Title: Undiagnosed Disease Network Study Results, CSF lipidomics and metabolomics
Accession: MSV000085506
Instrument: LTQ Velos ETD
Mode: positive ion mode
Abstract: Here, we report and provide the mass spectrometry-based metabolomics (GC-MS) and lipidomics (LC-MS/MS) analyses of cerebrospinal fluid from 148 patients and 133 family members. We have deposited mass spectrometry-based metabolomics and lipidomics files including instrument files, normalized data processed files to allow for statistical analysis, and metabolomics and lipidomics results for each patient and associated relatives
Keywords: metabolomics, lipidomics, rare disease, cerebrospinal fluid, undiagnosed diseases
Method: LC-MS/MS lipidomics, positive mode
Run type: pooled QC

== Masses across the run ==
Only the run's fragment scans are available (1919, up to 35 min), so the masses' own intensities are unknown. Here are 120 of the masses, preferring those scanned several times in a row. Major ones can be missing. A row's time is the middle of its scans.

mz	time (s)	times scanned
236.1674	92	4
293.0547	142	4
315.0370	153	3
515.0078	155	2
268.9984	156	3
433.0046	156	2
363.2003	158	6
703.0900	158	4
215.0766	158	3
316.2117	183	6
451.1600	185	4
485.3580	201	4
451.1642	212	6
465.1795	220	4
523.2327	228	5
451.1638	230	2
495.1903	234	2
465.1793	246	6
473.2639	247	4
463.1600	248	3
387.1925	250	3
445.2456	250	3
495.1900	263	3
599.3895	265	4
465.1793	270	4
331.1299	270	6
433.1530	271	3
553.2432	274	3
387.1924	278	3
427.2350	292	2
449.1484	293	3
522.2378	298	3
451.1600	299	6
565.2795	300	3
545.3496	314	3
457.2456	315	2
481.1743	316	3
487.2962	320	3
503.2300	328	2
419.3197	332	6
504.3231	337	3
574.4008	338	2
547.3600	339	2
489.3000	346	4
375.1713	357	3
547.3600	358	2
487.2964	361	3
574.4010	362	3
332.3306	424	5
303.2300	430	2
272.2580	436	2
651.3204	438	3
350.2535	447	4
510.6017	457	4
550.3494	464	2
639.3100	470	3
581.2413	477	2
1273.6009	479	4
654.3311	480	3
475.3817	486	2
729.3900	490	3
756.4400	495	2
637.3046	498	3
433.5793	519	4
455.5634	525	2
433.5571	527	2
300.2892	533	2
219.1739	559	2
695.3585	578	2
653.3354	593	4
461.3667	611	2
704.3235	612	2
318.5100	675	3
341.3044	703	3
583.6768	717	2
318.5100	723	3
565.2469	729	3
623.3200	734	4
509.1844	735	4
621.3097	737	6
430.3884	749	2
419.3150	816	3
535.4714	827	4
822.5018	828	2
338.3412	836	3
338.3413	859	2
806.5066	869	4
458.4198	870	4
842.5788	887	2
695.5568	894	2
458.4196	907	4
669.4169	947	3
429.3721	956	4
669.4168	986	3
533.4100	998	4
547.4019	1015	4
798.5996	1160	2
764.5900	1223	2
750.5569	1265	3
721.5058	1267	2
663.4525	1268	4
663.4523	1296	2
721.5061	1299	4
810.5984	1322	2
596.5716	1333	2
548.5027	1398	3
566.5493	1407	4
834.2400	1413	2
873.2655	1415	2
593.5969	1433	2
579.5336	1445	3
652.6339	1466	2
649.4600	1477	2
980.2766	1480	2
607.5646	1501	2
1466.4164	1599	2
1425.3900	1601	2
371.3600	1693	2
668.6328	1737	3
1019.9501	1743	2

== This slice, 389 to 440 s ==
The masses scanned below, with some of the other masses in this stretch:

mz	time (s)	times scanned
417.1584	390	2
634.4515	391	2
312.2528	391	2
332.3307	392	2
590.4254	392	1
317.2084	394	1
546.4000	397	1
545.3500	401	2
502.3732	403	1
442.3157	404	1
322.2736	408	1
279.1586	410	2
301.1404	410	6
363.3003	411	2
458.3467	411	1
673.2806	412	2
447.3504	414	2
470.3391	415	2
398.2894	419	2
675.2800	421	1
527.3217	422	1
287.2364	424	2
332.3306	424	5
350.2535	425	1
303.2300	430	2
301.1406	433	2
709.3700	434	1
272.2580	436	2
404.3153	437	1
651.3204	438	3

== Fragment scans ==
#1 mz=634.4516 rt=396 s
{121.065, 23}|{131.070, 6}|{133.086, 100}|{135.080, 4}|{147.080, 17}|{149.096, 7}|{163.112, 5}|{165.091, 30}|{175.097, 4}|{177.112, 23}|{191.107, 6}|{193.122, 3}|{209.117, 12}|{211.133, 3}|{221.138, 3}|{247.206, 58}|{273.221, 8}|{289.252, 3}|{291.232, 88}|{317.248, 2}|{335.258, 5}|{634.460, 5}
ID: Fragments: 291.232 C19H31O2+, 247.206 C17H27O+, 133.086 C6H13O3+. Tentatively Nonoxynol-9, CCCCCCCCCc1ccc(OCCOCCOCCOCCOCCOCCOCCOCCOCCO)cc1 (C33H60O10, [M+NH4]+). Likely class: Phenol ethers.
Structure candidates for C33H60O10 [M+NH4]+, most likely first:
- Nonoxynol-9, CCCCCCCCCc1ccc(OCCOCCOCCOCCOCCOCCOCCOCCOCCO)cc1, p=0.52
- CCC(C)CCC(CC)c1ccc(OCCOCCOCCOCCOCCOCCOCCOCCOCCO)cc1, p=0.07
- CCC(C)CC(C)(CC)c1ccc(OCCOCCOCCOCCOCCOCCOCCOCCOCCO)cc1, p=0.06
- CCCCCCC(C)(C)c1ccc(OCCOCCOCCOCCOCCOCCOCCOCCOCCO)cc1, p=0.05
- none of these, p=0.30

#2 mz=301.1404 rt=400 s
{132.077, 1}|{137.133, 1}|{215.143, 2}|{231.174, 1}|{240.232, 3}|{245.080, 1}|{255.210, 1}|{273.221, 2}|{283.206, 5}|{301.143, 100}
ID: The ion is C16H22NaO4+. Another ion of the same compound would help confirm this.

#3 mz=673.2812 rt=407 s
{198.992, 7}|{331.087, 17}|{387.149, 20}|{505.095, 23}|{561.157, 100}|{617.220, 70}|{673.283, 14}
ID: Precursor loses C4H8 to 617.220. Tentative formulas, best first: C33H46NaO13+ 0.57. The first would be C33H46O13 as [M+Na]+. If C33H46NaO13+: fragments: 617.220 C29H38NaO13+, 561.157 C25H30NaO13+, 505.095 C21H22NaO13+, 387.149 C14H27O12+, 331.087 C10H19O12+.

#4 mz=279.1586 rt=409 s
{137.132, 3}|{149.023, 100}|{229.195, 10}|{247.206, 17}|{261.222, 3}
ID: Tentatively Dibutyl phthalate, CCCCOC(=O)c1ccccc1C(=O)OCCCC or a related isomer (C16H22O4, [M+H]+). Likely class: Benzene and substituted derivatives.
Structure candidates for C16H22O4 [M+H]+, most likely first:
- Dibutyl phthalate, CCCCOC(=O)c1ccccc1C(=O)OCCCC, p=0.31
- Diisobutyl phthalate, CC(C)COC(=O)c1ccccc1C(=O)OCC(C)C, p=0.06
- Octyl hydrogen phthalate, CCCCCCCCOC(=O)c1ccccc1C(=O)O, p=0.05
- none of these, p=0.58

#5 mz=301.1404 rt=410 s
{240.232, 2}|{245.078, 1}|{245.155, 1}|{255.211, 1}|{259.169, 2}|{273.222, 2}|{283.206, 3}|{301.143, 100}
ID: Precursor loses C4H8 to 245.078. The ion is C16H22NaO4+. Another ion of the same compound would help confirm this.

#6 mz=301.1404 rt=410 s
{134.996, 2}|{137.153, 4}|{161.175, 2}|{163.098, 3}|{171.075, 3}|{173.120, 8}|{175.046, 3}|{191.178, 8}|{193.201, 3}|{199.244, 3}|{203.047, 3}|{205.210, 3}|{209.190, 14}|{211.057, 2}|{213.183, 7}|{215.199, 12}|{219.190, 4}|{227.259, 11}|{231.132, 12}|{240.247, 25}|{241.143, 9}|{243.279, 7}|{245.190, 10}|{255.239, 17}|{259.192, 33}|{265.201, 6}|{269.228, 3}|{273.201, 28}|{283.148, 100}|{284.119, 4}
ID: The ion is C16H22NaO4+. Another ion of the same compound would help confirm this.

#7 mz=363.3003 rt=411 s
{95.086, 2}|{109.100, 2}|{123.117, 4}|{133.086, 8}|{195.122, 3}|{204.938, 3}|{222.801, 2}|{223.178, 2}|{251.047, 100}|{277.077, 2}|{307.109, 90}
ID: The ion is C22H39N2O2+. Another ion of the same compound would help confirm this. Much of the strong signal is not assigned to this ion.

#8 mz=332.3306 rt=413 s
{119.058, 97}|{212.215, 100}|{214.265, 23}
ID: The ion is C23H42N+. This scan alone may not settle the call.

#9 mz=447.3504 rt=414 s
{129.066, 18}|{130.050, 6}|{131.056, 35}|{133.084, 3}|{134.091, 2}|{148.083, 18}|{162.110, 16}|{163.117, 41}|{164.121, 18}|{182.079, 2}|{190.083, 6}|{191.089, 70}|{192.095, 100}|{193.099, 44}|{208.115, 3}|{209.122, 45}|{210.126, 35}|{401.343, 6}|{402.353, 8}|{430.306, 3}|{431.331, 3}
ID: Low-mass fragments fit 130.050 C5H8NO3+, 129.066 C5H9N2O2+.

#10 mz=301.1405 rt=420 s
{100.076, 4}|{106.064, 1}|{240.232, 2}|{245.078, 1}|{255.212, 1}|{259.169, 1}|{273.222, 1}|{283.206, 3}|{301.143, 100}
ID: Precursor loses C4H8 to 245.078. The ion is C16H22NaO4+. Another ion of the same compound would help confirm this.

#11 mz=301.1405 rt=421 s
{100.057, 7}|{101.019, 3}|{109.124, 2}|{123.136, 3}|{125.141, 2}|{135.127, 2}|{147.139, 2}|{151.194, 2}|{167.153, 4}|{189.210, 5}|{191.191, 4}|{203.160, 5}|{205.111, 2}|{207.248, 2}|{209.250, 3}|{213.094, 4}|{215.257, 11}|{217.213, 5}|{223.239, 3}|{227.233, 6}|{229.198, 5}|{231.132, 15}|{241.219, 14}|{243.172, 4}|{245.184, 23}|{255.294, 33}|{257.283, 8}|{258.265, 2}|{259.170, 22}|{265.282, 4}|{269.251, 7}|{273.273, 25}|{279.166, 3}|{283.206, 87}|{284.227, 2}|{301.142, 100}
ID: The ion is C16H22NaO4+. Another ion of the same compound would help confirm this.

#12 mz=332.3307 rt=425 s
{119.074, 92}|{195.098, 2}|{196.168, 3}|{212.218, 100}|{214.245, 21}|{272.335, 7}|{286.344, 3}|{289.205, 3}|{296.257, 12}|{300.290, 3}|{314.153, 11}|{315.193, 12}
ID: The ion is C23H42N+. This scan alone may not settle the call.

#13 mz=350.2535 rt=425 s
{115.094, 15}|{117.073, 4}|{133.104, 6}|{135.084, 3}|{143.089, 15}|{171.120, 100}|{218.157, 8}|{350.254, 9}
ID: Tentative formulas, best first: C18H40NOS2+ 0.13.

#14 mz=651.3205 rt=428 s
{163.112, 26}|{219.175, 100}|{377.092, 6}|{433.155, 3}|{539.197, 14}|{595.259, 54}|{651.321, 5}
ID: Precursor loses C4H8 to 595.259. Tentative formulas, best first: C30H51O15+ 0.87. The first would be C30H50O15 as [M+H]+. If C30H51O15+: assigned product ions: 595.259 C26H43O15+, 539.197 C22H35O15+, 219.175 C15H23O+, 163.112 C11H15O+.

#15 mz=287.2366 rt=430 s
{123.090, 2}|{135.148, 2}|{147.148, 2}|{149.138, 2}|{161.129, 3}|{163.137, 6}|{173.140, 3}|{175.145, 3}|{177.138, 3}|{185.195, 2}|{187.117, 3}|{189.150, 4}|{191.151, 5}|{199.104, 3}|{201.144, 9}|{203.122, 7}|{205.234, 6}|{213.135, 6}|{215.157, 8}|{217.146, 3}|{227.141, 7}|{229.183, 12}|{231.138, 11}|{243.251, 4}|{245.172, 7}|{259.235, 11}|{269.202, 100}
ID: Tentative composition C20H31O+. This scan alone may not settle the call. Much of the strong signal is not assigned to this ion.

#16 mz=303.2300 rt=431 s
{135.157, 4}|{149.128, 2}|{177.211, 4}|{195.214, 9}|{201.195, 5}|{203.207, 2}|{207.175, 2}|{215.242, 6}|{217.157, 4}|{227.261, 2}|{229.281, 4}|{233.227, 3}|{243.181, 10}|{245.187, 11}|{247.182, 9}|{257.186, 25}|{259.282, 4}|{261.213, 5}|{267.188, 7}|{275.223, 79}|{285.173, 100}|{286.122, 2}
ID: Tentative composition C20H31O2+. This scan alone may not settle the call. Much of the strong signal is not assigned to this ion.

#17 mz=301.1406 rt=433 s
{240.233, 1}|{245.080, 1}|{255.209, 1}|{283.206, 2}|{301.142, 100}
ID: The ion is C16H22NaO4+. Another ion of the same compound would help confirm this.

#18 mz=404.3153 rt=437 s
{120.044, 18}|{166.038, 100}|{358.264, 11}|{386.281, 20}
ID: Tentative composition C25H42NO3+. Much of the strong signal is not assigned to this ion.

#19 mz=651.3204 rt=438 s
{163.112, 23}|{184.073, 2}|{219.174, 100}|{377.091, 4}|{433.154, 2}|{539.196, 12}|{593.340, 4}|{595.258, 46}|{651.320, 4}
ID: Precursor loses C4H8 to 595.258. Tentative formulas, best first: C30H51O15+ 0.83; C28H52NaO15+ 0.09. The first would be C30H50O15 as [M+H]+. If C30H51O15+: peaks explained: 595.258 C26H43O15+, 539.196 C22H35O15+, 219.174 C15H23O+, 163.112 C11H15O+.

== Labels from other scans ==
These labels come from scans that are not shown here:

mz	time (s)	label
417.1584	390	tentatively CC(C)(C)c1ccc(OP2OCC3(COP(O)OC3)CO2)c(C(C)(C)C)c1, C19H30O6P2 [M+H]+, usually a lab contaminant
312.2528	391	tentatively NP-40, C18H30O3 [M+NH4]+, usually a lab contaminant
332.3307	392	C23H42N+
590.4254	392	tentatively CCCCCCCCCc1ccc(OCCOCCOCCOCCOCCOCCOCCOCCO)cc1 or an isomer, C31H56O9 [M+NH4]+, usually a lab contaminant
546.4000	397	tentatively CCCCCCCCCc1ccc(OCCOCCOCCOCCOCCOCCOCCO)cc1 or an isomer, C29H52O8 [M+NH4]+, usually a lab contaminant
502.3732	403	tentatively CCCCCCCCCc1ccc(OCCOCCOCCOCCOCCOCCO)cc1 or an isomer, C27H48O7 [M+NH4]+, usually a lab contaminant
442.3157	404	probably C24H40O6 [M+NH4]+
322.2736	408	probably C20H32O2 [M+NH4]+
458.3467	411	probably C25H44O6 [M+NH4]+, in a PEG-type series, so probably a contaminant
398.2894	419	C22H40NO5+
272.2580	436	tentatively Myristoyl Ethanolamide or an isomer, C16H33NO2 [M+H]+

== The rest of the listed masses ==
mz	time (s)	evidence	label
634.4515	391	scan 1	tentatively Nonoxynol-9, C33H60O10 [M+NH4]+, usually a lab contaminant
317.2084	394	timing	probably [M+Na]+ of the molecule that gives 312.2528 (tentatively NP-40), usually a lab contaminant
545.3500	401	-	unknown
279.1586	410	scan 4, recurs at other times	tentatively Dibutyl phthalate or an isomer, C16H22O4 [M+H]+, usually a lab contaminant (perhaps background, or a peak's tail)
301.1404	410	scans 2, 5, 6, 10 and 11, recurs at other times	probably C16H22NaO4+ (perhaps background, or a peak's tail)
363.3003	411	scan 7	probably C22H39N2O2+ (the spectrum may be mixed)
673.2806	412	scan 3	unknown
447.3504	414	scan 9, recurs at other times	unknown (perhaps background, or a peak's tail)
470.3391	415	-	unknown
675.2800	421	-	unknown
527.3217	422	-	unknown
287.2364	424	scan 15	tentatively C20H31O+ (the spectrum may be mixed)
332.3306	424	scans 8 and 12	probably C23H42N+
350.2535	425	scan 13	unknown
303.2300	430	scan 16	tentatively C20H31O2+ (the spectrum may be mixed)
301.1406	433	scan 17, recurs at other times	probably C16H22NaO4+ (perhaps background, or a peak's tail)
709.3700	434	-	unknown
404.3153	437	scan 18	tentatively C25H42NO3+ (the spectrum may be mixed)
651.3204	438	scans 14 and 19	unknown

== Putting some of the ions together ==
- At 391 s, 2 masses probably come from one molecule, tentatively NP-40 (C18H30O3), usually a lab contaminant: 312.2528 [M+NH4]+ and 317.2084 [M+Na]+.